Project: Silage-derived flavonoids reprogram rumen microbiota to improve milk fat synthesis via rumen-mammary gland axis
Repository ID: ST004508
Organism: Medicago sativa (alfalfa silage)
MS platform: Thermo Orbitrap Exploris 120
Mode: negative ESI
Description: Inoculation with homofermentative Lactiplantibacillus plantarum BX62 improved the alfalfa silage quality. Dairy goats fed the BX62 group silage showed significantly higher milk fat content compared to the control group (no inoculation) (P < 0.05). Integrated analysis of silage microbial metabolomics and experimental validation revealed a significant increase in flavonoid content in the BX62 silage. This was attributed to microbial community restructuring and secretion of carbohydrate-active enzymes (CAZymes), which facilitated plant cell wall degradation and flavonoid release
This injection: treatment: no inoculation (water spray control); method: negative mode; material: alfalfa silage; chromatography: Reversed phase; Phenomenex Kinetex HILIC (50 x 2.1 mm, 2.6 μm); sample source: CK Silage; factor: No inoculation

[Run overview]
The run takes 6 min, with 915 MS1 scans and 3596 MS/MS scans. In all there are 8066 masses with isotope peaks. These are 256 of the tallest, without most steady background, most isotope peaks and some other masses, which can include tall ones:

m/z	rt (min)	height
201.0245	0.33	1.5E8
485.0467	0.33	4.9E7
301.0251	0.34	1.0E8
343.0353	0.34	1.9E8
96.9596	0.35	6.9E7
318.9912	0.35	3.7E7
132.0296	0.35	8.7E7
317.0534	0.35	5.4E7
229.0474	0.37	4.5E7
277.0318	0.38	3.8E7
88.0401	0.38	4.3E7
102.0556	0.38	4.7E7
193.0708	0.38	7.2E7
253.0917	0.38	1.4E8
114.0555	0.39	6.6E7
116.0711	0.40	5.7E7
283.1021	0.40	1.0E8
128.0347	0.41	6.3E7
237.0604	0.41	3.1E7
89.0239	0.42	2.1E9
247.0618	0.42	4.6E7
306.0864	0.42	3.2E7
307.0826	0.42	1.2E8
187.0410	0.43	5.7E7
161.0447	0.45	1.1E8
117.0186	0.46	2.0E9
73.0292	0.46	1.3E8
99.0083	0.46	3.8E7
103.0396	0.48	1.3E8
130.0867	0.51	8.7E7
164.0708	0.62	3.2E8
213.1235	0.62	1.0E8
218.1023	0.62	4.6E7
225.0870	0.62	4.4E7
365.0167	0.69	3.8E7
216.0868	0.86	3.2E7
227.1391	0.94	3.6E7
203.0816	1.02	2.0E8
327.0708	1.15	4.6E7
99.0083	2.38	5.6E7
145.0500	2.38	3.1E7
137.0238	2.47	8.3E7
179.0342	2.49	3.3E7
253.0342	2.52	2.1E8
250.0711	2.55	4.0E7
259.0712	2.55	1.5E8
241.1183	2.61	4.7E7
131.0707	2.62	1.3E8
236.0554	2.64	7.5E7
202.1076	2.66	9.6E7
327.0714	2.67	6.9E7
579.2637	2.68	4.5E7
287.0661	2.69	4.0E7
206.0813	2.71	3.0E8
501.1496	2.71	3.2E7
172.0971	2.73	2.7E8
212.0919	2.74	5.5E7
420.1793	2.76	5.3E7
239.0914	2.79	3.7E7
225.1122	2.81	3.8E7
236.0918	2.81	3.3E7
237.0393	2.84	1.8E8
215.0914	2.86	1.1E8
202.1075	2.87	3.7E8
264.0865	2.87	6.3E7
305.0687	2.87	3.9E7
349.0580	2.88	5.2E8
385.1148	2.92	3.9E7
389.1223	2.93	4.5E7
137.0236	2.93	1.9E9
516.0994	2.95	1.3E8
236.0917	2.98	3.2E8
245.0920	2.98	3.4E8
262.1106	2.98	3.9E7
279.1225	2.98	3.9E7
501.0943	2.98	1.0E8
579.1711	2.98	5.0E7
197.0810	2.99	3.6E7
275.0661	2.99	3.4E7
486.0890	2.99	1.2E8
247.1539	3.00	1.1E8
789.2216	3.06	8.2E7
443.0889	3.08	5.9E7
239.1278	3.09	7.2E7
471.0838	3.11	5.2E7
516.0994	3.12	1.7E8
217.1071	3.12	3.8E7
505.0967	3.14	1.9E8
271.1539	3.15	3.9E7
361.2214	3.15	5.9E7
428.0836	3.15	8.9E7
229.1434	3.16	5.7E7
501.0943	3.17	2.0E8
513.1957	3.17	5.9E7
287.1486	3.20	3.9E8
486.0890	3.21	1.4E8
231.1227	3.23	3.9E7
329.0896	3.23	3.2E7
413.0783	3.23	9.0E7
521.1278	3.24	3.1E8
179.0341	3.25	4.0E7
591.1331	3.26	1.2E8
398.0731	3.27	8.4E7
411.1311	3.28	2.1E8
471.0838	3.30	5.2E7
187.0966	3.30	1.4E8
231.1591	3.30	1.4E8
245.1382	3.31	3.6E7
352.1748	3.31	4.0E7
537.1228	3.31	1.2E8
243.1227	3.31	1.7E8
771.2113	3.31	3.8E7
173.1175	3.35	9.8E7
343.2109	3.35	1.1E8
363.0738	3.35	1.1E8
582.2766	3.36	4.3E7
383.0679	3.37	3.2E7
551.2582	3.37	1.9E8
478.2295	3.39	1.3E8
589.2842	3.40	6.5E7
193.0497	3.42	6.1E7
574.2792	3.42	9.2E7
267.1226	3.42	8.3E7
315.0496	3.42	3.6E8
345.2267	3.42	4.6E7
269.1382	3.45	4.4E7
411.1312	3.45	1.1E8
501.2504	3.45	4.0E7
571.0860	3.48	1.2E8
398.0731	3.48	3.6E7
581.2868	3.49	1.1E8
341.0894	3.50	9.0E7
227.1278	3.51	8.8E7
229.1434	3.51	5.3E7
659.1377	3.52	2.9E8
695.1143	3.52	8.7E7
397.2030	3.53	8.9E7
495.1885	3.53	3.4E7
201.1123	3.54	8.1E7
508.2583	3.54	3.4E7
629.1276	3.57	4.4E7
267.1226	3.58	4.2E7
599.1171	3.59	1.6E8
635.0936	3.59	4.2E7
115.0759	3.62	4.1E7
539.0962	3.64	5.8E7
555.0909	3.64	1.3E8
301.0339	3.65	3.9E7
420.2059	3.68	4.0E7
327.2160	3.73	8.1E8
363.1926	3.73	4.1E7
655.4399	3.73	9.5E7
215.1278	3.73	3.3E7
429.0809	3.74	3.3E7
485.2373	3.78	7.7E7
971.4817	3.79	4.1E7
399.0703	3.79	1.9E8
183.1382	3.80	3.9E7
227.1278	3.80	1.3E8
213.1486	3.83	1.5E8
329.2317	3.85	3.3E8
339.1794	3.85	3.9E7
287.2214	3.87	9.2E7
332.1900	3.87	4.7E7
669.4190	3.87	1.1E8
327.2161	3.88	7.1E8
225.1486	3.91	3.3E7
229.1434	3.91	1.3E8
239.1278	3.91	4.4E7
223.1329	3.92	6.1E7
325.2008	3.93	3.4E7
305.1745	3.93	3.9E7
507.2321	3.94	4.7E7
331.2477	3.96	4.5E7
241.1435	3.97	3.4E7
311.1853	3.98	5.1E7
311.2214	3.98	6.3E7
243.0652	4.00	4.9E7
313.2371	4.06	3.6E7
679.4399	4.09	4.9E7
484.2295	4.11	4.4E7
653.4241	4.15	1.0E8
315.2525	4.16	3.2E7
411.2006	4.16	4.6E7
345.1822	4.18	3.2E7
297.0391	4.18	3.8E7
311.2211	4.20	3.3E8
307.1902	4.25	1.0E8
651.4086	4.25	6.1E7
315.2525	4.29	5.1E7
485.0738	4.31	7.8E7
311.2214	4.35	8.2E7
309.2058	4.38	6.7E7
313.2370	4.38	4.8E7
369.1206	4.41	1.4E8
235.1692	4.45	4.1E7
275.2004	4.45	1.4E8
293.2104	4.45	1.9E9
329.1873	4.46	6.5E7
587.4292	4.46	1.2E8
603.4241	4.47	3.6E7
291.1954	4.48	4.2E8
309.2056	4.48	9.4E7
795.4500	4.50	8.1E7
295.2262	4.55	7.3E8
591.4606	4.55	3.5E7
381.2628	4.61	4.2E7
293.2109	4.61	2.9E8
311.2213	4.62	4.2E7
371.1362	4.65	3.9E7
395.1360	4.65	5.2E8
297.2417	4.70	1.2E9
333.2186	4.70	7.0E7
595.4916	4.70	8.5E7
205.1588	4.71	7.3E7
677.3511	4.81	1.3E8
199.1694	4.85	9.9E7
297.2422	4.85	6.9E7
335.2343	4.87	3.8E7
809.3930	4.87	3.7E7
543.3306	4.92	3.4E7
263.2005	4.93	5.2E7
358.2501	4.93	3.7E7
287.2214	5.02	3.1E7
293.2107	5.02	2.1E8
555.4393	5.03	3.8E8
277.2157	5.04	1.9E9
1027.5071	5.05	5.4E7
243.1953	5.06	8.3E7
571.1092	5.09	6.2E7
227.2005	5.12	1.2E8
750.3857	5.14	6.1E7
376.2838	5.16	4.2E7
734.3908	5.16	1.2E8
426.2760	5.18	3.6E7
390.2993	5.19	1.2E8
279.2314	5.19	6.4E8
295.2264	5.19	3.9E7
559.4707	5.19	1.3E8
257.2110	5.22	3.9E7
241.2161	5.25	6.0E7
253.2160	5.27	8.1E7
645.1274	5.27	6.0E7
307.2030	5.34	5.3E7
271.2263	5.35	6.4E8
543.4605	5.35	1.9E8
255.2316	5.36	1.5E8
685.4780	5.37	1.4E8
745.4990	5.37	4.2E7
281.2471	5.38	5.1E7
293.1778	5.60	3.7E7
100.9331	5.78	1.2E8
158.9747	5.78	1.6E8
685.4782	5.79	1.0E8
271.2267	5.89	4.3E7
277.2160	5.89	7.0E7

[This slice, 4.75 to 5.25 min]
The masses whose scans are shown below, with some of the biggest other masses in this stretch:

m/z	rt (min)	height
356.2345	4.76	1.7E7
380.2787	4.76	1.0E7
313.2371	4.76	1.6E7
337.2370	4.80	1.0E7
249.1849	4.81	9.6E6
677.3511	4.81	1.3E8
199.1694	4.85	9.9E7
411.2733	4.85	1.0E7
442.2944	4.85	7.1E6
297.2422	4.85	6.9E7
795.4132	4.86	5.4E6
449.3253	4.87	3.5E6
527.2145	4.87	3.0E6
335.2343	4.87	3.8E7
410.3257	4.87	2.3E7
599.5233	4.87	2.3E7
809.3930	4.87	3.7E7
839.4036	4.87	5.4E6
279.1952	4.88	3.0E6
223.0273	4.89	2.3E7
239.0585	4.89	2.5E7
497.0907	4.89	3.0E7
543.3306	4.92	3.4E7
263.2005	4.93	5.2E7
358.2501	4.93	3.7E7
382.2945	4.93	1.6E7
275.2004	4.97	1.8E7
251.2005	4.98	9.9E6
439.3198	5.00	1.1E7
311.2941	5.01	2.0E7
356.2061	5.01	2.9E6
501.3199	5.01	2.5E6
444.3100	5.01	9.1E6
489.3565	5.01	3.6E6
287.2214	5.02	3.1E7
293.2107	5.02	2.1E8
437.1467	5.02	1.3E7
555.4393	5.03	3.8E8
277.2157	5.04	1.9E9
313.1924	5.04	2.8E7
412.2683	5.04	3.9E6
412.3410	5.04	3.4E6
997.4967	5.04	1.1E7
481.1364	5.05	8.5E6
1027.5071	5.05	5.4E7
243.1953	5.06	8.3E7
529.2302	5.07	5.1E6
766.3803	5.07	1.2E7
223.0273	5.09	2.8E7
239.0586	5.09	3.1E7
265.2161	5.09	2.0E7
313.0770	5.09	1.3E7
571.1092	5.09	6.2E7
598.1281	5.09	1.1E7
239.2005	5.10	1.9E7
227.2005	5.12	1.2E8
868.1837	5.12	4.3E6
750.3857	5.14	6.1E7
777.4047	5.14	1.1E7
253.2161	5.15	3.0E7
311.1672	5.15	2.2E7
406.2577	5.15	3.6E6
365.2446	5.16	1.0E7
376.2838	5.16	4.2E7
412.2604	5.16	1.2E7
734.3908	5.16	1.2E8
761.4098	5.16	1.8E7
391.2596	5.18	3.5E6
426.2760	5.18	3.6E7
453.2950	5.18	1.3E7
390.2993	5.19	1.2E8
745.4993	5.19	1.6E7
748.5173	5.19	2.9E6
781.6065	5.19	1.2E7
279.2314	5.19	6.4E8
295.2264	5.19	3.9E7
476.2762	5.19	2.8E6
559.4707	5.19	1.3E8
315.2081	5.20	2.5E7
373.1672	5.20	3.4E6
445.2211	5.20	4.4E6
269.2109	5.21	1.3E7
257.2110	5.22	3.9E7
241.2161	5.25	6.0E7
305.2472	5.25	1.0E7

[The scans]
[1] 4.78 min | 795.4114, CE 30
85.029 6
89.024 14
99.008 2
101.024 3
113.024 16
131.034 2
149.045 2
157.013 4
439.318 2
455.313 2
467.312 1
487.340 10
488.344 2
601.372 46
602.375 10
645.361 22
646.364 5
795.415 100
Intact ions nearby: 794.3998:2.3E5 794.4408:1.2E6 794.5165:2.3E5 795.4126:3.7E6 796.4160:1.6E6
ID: Ion C41H63O15-, likely [M-H]- of C41H64O15; structure open. Confidence 1.00.
Peak assignments: 85.029 C4H5O2-; 89.024 C3H5O3-; 101.024 C4H5O3-; 113.024 C5H5O3-; 149.045 C5H9O5-; 157.013 C6H5O5-; 487.340 C30H47O5-; 601.372 C35H53O8-; 645.361 C36H53O10-; 795.415 C41H63O15- (precursor)

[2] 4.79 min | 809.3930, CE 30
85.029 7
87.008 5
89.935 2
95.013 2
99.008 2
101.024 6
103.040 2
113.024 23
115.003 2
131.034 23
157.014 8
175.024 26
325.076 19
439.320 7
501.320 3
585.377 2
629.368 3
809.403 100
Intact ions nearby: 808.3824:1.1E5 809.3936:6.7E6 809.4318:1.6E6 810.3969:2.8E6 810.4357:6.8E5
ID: Ion C41H61O16-, likely [M-H]- of C41H62O16; structure open. Confidence 0.99.
Peak assignments: 85.029 C4H5O2-; 87.008 C3H3O3-; 95.013 C5H3O2-; 99.008 C4H3O3-; 101.024 C4H5O3-; 103.040 C4H7O3-; 113.024 C5H5O3-; 115.003 C4H3O4-; 131.034 C5H7O4-; 157.014 C6H5O5-; 175.024 C6H7O6-; 325.076 C11H17O11-; 439.320 C29H43O3-; 501.320 C30H45O6-; 585.377 C35H53O7-; 629.368 C36H53O9-

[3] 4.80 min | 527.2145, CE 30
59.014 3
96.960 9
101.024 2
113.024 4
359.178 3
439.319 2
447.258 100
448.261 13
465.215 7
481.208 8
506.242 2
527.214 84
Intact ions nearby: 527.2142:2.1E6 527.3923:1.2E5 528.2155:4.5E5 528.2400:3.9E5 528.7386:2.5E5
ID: Composition C22H39O12S-; not identified further. Confidence 0.96.
Peak assignments: 96.960 HO4S-; 447.258 C22H39O9- (SO3 lost); 465.215 C21H37O9S- (CH2O3 lost); 481.208 C21H37O10S- (CH2O2 lost); 527.214 C22H39O12S- (precursor)

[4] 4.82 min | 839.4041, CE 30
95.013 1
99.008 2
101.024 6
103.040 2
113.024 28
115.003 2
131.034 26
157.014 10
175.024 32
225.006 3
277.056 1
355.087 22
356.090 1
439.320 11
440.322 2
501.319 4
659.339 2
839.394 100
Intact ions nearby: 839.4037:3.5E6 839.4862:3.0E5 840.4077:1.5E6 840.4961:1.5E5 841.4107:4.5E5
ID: [M-H]- of C42H64O17; a weak lead is CC1(C)CCC2(C(=O)O)CCC3(C)C(=CCC4C5(C)CC(O)C(OC6OC(CO)C(O)C(OC7OC(C(=O)O)C(O)C(O)C7O)C6O)C(C)(C(=O)O)C5CCC43C)C2C1 or something close to it. Confidence 0.52.
Peak assignments: 95.013 C5H3O2-; 99.008 C4H3O3-; 101.024 C4H5O3-; 103.040 C4H7O3-; 113.024 C5H5O3-; 115.003 C4H3O4-; 131.034 C5H7O4-; 157.014 C6H5O5-; 175.024 C6H7O6-; 355.087 C12H19O12-; 439.320 C29H43O3-; 501.319 C30H45O6-; 659.339 C36H51O11-; 839.394 C42H63O17- (precursor)

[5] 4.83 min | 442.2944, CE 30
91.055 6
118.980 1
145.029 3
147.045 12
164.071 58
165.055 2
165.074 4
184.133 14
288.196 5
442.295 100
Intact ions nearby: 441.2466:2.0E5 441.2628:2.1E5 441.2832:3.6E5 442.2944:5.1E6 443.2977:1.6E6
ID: Ion C27H40NO4-, likely [M-H]- of C27H41NO4; structure open. Confidence 0.96. Class: Carboxylic acids and derivatives.
Peak assignments: 91.055 C7H7-; 145.029 C9H5O2-; 147.045 C9H7O2-; 164.071 C9H10NO2-; 184.133 C10H18NO2-; 288.196 C18H26NO2-; 442.295 C27H40NO4- (precursor)

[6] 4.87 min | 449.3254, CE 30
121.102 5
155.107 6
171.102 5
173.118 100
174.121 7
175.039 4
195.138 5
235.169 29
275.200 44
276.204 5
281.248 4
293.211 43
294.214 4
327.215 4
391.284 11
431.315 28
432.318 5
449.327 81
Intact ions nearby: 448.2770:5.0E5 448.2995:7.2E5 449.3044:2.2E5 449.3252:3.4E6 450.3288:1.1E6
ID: Ion C27H45O5-, likely [M-H]- of C27H46O5; structure open. Confidence 0.99.
Peak assignments: 121.102 C9H13-; 155.107 C9H15O2-; 171.102 C9H15O3-; 173.118 C9H17O3-; 175.039 C10H7O3-; 195.138 C12H19O2-; 235.169 C15H23O2-; 275.200 C18H27O2-; 281.248 C18H33O2-; 293.211 C18H29O3-; 327.215 C18H31O5-; 391.284 C24H39O4- (C3H6O lost); 431.315 C27H43O4- (H2O lost); 449.327 C27H45O5- (precursor)

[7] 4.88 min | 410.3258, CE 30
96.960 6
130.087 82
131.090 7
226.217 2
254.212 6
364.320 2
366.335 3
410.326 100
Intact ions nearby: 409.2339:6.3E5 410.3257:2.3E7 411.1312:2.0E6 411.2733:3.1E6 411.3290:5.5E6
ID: Composition C24H44NO4-; not identified further. Confidence 1.00. Class: Carboxylic acids and derivatives.
Peak assignments: 130.087 C6H12NO2-; 254.212 C15H28NO2-; 410.326 C24H44NO4- (precursor)

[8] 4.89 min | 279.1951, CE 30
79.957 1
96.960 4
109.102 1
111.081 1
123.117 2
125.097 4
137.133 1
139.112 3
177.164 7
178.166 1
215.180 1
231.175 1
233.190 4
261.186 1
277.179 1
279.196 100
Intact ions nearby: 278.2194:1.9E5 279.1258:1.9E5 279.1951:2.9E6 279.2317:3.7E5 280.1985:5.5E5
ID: Composition C17H27O3-; not identified further. Confidence 0.99.
Peak assignments: 109.102 C8H13-; 111.081 C7H11O-; 123.117 C9H15-; 125.097 C8H13O-; 137.133 C10H17-; 139.112 C9H15O-; 177.164 C13H21-; 215.180 C16H23- (CH2O2 + H2O lost); 231.175 C16H23O- (CH4O2 lost); 233.190 C16H25O- (CH2O2 lost); 279.196 C17H27O3- (precursor)

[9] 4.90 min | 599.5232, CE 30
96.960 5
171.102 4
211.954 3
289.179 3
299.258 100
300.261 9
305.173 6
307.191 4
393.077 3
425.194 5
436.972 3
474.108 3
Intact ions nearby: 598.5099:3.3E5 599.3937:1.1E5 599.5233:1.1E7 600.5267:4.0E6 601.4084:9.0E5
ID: Composition C36H71O6-; not identified further. Confidence 0.97.
Peak assignments: 171.102 C9H15O3-; 299.258 C18H35O3-

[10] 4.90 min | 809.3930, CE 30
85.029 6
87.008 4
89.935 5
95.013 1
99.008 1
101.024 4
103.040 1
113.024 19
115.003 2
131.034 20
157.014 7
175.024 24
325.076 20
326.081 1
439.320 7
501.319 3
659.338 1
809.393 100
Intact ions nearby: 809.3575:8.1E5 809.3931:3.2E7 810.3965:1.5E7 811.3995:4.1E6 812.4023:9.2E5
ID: Ion C41H61O16-, likely [M-H]- of C41H62O16; structure open. Confidence 0.99.
Peak assignments: 85.029 C4H5O2-; 87.008 C3H3O3-; 95.013 C5H3O2-; 99.008 C4H3O3-; 101.024 C4H5O3-; 103.040 C4H7O3-; 113.024 C5H5O3-; 115.003 C4H3O4-; 131.034 C5H7O4-; 157.014 C6H5O5-; 175.024 C6H7O6-; 325.076 C11H17O11-; 439.320 C29H43O3-; 501.319 C30H45O6-; 809.393 C41H61O16- (precursor)

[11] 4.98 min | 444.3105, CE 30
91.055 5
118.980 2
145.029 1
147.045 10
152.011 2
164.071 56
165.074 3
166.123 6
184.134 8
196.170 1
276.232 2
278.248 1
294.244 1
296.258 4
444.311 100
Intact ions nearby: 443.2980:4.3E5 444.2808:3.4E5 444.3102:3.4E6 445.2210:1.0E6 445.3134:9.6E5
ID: Ion C27H42NO4-, likely [M-H]- of C27H43NO4; structure open. Confidence 0.96.
Peak assignments: 91.055 C7H7-; 147.045 C9H7O2-; 164.071 C9H10NO2-; 166.123 C10H16NO-; 184.134 C10H18NO2-; 296.258 C18H34NO2-; 444.311 C27H42NO4- (precursor)

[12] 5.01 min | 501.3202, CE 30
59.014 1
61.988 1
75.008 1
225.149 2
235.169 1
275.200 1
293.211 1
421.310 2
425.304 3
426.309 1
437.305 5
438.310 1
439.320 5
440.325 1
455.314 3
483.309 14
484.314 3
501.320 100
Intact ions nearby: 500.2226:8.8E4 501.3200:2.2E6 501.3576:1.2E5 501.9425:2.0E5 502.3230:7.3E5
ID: Composition C30H45O6-; not identified further. Confidence 0.99.
Peak assignments: 59.014 C2H3O2-; 75.008 C2H3O3-; 225.149 C13H21O3-; 235.169 C15H23O2-; 275.200 C18H27O2-; 293.211 C18H29O3-; 421.310 C29H41O2- (CH4O4 lost); 425.304 C28H41O3- (C2H4O3 lost); 437.305 C29H41O3- (CH2O2 + H2O lost); 439.320 C29H43O3- (CH2O3 lost); 455.314 C29H43O4- (CH2O2 lost); 483.309 C30H43O5- (H2O lost); 501.320 C30H45O6- (precursor)

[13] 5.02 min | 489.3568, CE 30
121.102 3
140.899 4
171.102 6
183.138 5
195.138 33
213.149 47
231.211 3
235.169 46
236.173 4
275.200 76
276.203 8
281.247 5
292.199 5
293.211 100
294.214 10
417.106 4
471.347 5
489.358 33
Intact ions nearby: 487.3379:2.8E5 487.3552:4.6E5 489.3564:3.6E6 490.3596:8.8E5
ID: Composition C30H49O5-; not identified further. Confidence 0.98.
Peak assignments: 171.102 C9H15O3-; 183.138 C11H19O2-; 195.138 C12H19O2-; 213.149 C12H21O3-; 235.169 C15H23O2-; 275.200 C18H27O2-; 281.247 C18H33O2-; 293.211 C18H29O3-; 471.347 C30H47O4- (H2O lost); 489.358 C30H49O5- (precursor)

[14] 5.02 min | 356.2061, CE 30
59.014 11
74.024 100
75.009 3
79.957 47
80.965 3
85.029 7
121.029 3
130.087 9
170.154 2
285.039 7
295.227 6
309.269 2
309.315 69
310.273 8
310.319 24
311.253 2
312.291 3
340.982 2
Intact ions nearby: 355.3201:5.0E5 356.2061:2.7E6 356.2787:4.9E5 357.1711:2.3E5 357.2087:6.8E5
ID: Ion formula probably C18H30NO6-.

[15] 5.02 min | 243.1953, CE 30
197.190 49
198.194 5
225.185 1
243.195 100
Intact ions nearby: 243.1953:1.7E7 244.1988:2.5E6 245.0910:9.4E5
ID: Composition C14H27O3-; not identified further. Confidence 1.00.
Peak assignments: 197.190 C13H25O- (CH2O2 lost); 243.195 C14H27O3- (precursor)

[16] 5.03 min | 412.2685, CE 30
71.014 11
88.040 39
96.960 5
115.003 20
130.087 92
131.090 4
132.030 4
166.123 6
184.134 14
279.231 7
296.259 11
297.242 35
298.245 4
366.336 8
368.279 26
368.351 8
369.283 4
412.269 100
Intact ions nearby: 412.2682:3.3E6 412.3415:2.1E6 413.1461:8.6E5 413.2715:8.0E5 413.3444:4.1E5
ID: Ion C22H38NO6-, likely [M-H]- of C22H39NO6; structure open. Confidence 0.97. Class: Carboxylic acids and derivatives.
Peak assignments: 71.014 C3H3O2-; 88.040 C3H6NO2-; 115.003 C4H3O4-; 130.087 C6H12NO2-; 132.030 C4H6NO4-; 166.123 C10H16NO-; 184.134 C10H18NO2-; 279.231 C18H31O2-; 296.259 C18H34NO2-; 297.242 C18H33O3-; 368.279 C21H38NO4- (CO2 lost); 412.269 C22H38NO6- (precursor)

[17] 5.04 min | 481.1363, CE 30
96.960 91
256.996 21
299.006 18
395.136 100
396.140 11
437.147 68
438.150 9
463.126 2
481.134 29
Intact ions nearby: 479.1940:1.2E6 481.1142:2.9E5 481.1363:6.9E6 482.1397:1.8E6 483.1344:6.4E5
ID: Ion C19H29O12S-, likely [M-H]- of C19H30O12S; structure open. Confidence 0.95.
Peak assignments: 96.960 HO4S-; 256.996 C6H9O9S-; 299.006 C8H11O10S-; 395.136 C16H27O9S- (C3H2O3 lost); 437.147 C18H29O10S- (CO2 lost); 481.134 C19H29O12S- (precursor)

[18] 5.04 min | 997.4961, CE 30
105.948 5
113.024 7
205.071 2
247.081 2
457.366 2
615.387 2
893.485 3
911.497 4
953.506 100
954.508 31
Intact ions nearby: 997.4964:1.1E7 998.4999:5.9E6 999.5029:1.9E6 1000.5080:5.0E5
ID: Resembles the [M-H]- spectrum of 3-(4'O-Malonyl)Rha(1-2)Gal(1-2)GluA-Soyasaponenol B( NMR) (CC1OC(OC2C(OC3C(OC4CCC5(C)C(CCC6(C)C5CC=C5C7CC(C)(C)CC(O)C7(C)CCC56C)C4(C)CO)OC(C(=O)O)C(O)C3O)OC(CO)C(O)C2O)C(O)C(O)C1OC(=O)CC(=O)O, m/z 1027.5119); the precursor differs by -CH2O. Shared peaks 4, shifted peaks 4. That gives C50H78O20 ([M-H]-). The link is tentative.
Peak assignments: 113.024 C5H5O3-; 205.071 C8H13O6-; 247.081 C10H15O7-; 457.366 C30H49O3-; 615.387 C36H55O8-; 893.485 C47H73O16-; 911.497 C47H75O17- (C3H2O3 lost); 953.506 C49H77O18- (CO2 lost)

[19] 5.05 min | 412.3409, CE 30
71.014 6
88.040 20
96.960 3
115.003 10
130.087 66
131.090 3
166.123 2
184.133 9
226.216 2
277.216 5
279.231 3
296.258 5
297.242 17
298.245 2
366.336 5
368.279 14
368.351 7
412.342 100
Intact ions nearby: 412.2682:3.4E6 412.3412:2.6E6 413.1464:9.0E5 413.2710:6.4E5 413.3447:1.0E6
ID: Composition C24H46NO4-; not identified further. Confidence 1.00. Class: Carboxylic acids and derivatives.
Peak assignments: 71.014 C3H3O2-; 88.040 C3H6NO2-; 115.003 C4H3O4-; 130.087 C6H12NO2-; 184.133 C10H18NO2-; 279.231 C18H31O2-; 296.258 C18H34NO2-; 297.242 C18H33O3-; 366.336 C23H44NO2- (CH2O2 lost); 368.279 C21H38NO4- (C3H8 lost); 368.351 C23H46NO2- (CO2 lost); 412.342 C24H46NO4- (precursor)

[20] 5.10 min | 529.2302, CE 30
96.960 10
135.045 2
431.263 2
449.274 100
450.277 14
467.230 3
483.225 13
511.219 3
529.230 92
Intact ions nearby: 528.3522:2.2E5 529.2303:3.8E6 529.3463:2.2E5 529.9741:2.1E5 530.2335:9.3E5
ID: Composition C22H41O12S-; not identified further. Confidence 0.95.
Peak assignments: 96.960 HO4S-; 449.274 C22H41O9- (SO3 lost); 483.225 C21H39O10S- (CH2O2 lost); 529.230 C22H41O12S- (precursor)

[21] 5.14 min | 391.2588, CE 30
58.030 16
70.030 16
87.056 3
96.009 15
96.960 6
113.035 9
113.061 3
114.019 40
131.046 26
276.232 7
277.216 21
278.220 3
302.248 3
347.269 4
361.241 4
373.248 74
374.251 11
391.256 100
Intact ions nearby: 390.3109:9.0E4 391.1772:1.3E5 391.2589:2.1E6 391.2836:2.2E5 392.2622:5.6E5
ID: Ion C22H35N2O4-, likely [M-H]- of C22H36N2O4; structure open. Confidence 0.95. Class: Carboxylic acids and derivatives.
Peak assignments: 58.030 C2H4NO-; 70.030 C3H4NO-; 87.056 C3H7N2O-; 96.009 C4H2NO2-; 113.035 C4H5N2O2-; 114.019 C4H4NO3-; 131.046 C4H7N2O3-; 276.232 C18H30NO-; 277.216 C18H29O2-; 347.269 C21H35N2O2- (CO2 lost); 373.248 C22H33N2O3- (H2O lost); 391.256 C22H35N2O4- (precursor)

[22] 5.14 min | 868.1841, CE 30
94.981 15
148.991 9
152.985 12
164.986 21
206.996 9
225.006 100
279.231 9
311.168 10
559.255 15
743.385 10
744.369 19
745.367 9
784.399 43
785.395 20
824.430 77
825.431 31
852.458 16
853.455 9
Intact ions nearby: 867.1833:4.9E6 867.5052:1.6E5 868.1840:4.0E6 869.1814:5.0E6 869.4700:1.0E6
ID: No confident match or formula.

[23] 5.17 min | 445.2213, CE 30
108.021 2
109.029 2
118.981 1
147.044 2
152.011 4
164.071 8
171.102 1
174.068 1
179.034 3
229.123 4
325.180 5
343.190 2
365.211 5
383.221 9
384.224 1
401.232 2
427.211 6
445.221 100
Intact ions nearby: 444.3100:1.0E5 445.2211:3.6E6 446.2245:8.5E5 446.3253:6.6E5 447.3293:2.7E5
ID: Ion C25H33O7-, likely [M-H]- of C25H34O7; structure open. Confidence 0.97.
Peak assignments: 108.021 C6H4O2-•; 109.029 C6H5O2-; 147.044 C9H7O2-; 152.011 C7H4O4-•; 171.102 C9H15O3-; 174.068 C11H10O2-•; 179.034 C9H7O4-; 229.123 C15H17O2-; 325.180 C21H25O3-; 343.190 C21H27O4-; 365.211 C24H29O3- (CH4O4 lost); 383.221 C24H31O4- (CH2O3 lost); 401.232 C24H33O5- (CO2 lost); 427.211 C25H31O6- (H2O lost); 445.221 C25H33O7- (precursor)

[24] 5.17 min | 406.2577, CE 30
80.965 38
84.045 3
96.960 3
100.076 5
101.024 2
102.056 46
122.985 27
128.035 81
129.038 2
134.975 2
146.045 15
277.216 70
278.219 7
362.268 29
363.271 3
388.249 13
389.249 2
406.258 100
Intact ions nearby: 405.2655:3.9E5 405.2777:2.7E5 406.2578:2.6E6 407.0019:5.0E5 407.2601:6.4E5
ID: Composition C23H36NO5-; not identified further. Confidence 1.00.
Peak assignments: 100.076 C5H10NO-; 102.056 C4H8NO2-; 128.035 C5H6NO3-; 146.045 C5H8NO4-; 277.216 C18H29O2-; 362.268 C22H36NO3- (CO2 lost); 388.249 C23H34NO4- (H2O lost); 406.258 C23H36NO5- (precursor)

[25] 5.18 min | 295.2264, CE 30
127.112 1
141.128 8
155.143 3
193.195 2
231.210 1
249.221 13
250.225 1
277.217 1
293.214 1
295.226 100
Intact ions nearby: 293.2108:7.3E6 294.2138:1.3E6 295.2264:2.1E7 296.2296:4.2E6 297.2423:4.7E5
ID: [M-H]- of FA 18:2;O, C18H32O3; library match, given at the level the spectrum supports.
Peak assignments: 127.112 C8H15O-; 141.128 C9H17O-; 155.143 C10H19O-; 249.221 C17H29O- (CH2O2 lost); 277.217 C18H29O2- (H2O lost); 295.226 C18H31O3- (precursor)

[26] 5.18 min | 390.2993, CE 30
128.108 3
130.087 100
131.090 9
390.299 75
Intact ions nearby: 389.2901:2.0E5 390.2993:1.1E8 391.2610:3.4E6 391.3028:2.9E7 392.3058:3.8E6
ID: Tentatively the lipid FA 18:3 amide of leucine (C24H41NO3, [M-H]-). Confidence 0.51.
Peak assignments: 130.087 C6H12NO2-; 390.299 C24H40NO3- (precursor)

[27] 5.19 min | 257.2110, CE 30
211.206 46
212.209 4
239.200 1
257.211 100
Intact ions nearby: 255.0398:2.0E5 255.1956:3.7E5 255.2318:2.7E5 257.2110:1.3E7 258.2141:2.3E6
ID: Composition C15H29O3-; not identified further. Confidence 1.00.
Peak assignments: 211.206 C14H27O- (CH2O2 lost); 257.211 C15H29O3- (precursor)

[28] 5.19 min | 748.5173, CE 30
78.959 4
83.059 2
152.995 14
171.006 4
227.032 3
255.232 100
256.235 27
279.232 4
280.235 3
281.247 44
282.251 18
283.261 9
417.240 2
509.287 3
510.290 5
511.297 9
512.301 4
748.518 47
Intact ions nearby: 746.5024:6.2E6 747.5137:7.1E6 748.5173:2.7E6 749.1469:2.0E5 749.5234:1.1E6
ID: Ion formula probably C40H76O10P-.

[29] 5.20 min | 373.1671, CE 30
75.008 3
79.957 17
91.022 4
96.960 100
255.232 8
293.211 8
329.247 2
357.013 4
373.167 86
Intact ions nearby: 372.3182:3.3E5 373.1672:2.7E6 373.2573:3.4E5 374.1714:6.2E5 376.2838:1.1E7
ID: Ion C18H29O6S-, likely [M-H]- of C18H30O6S; structure open. Confidence 0.99.
Peak assignments: 91.022 C3H7OS-; 96.960 HO4S-; 293.211 C18H29O3- (SO3 lost); 373.167 C18H29O6S- (precursor)

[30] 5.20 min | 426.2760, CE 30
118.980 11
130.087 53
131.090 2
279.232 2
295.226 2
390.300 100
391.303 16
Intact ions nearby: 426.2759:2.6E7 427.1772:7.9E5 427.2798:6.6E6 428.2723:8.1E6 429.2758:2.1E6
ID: Appears at about the same time as scan 26, and together they fit one molecule, C24H41NO3, as [M-H]- there and [M+Cl]- here. So this ion is probably C24H41ClNO3-.
Peak assignments: 130.087 C6H12NO2-; 390.300 C24H40NO3- (HCl lost)

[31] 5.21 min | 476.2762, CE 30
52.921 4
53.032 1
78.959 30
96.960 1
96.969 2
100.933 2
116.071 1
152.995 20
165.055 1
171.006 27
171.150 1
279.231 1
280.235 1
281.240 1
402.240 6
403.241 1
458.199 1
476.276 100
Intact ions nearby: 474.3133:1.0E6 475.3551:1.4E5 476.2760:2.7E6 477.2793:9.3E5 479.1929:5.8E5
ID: Composition C23H43NO7P-; not identified further. Confidence 0.97.
Peak assignments: 78.959 O3P-; 96.969 H2O4P-; 152.995 C3H6O5P-; 171.006 C3H8O6P-; 402.240 C20H37NO5P- (C3H6O2 lost); 476.276 C23H43NO7P- (precursor)

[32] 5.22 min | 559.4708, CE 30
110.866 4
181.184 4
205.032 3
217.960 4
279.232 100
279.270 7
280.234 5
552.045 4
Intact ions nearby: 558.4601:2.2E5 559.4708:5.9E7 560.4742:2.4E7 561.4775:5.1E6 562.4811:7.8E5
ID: Composition C36H63O4-; not identified further. Confidence 0.97.
Peak assignments: 279.232 C18H31O2-

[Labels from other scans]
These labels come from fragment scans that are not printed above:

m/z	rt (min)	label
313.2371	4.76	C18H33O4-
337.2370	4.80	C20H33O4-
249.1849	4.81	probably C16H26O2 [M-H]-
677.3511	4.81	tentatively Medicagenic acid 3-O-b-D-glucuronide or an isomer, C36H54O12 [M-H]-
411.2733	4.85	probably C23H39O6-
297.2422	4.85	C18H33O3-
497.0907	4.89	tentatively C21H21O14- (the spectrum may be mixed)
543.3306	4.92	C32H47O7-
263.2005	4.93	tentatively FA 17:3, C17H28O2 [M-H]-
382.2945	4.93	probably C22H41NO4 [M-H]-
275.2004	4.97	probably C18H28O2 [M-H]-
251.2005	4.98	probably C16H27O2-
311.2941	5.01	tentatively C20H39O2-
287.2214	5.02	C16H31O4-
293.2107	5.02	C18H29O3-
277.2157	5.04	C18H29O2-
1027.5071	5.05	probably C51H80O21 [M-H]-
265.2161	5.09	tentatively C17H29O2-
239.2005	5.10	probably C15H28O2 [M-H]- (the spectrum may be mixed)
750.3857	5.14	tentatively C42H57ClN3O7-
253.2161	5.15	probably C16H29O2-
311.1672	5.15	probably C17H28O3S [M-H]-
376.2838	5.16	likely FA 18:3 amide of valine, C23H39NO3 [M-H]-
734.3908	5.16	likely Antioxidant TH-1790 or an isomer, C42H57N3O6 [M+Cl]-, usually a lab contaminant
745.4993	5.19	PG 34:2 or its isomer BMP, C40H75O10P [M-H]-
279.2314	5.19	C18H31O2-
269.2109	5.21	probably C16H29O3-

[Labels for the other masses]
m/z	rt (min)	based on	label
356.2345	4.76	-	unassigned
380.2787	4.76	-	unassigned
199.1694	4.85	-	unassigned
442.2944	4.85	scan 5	probably C27H41NO4 [M-H]-
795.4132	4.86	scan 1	probably C41H64O15 [M-H]-
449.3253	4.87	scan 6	probably C27H46O5 [M-H]-
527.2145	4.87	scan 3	C22H39O12S-
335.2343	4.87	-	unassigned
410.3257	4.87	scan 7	C24H44NO4-
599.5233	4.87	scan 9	C36H71O6-
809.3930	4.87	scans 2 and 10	probably C41H62O16 [M-H]-
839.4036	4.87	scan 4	tentatively CC1(C)CCC2(C(=O)O)CCC3(C)C(=CCC4C5(C)CC(O)C(OC6OC(CO)C(O)C(OC7OC(C(=O)O)C(O)C(O)C7O)C6O)C(C)(C(=O)O)C5CCC43C)C2C1 or an isomer, C42H64O17 [M-H]-
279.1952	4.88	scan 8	C17H27O3-
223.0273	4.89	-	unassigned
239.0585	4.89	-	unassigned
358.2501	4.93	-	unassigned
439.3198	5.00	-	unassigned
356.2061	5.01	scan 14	tentatively C18H30NO6-
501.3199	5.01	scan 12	C30H45O6-
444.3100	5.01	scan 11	probably C27H43NO4 [M-H]-
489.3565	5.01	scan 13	C30H49O5-
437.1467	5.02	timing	probably an in-source fragment of the molecule that gives 481.1364 (C19H30O12S)
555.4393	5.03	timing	probably [2M-H]- of the molecule that gives 277.2157 (C18H30O2)
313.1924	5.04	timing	probably [M+Cl]- of the molecule that gives 277.2157 (C18H30O2)
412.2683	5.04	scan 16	probably C22H39NO6 [M-H]-
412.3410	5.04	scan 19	C24H46NO4-
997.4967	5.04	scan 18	probably C50H78O20 [M-H]-
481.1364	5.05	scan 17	probably C19H30O12S [M-H]-
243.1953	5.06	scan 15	C14H27O3-
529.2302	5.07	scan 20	C22H41O12S-
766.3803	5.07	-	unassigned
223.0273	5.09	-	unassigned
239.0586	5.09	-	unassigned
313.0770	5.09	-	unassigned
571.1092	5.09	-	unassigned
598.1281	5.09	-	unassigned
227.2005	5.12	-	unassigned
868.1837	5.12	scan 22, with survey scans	probably an isotope peak of 867.1830
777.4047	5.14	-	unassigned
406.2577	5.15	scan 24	C23H36NO5-
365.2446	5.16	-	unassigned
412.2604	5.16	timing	probably [M+Cl]- of the molecule that gives 376.2838 (likely FA 18:3 amide of valine)
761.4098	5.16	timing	probably [M+NO3]- of the molecule that gives 734.3908 (likely Antioxidant TH-1790 or an isomer), usually a lab contaminant
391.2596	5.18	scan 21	probably C22H36N2O4 [M-H]-
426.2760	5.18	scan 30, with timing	probably [M+Cl]- of the molecule that gives 390.2993 (tentatively FA 18:3 amide of leucine)
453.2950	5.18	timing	probably [M+NO3]- of the molecule that gives 390.2993 (tentatively FA 18:3 amide of leucine)
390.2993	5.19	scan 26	tentatively FA 18:3 amide of leucine, C24H41NO3 [M-H]-
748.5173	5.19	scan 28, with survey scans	probably an isotope peak of 747.5134
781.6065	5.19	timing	probably [2M-H]- of the molecule that gives 390.2993 (tentatively FA 18:3 amide of leucine)
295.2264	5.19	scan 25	putatively FA 18:2;O, C18H32O3 [M-H]-
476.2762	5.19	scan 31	C23H43NO7P-
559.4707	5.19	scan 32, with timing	probably [2M-H]- of the molecule that gives 279.2314 (C18H32O2)
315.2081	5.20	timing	probably [M+Cl]- of the molecule that gives 279.2314 (C18H32O2)
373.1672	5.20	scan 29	probably C18H30O6S [M-H]-
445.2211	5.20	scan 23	probably C25H34O7 [M-H]-
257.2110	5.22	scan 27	C15H29O3-
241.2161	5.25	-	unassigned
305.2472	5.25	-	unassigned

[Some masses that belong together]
- At 5.04 min, 3 masses probably come from one molecule, C18H30O2: 277.2157 [M-H]-, 313.1924 [M+Cl]- and 555.4393 [2M-H]-.
- At 5.05 min, 2 masses probably come from one molecule, C19H30O12S: 481.1364 [M-H]- and 437.1467 fragment.
- At 5.16 min, 2 masses probably come from one molecule, likely Antioxidant TH-1790 or an isomer (C42H57N3O6), usually a lab contaminant: 734.3908 [M+Cl]- and 761.4098 [M+NO3]-.
- At 5.16 min, 2 masses probably come from one molecule, likely FA 18:3 amide of valine (C23H39NO3): 376.2838 [M-H]- and 412.2604 [M+Cl]-.
- At 5.19 min, 4 masses probably come from one molecule, tentatively FA 18:3 amide of leucine (C24H41NO3): 390.2993 [M-H]-, 426.2760 [M+Cl]-, 453.2950 [M+NO3]- and 781.6065 [2M-H]-.
- At 5.19 min, 3 masses probably come from one molecule, C18H32O2: 279.2314 [M-H]-, 315.2081 [M+Cl]- and 559.4707 [2M-H]-.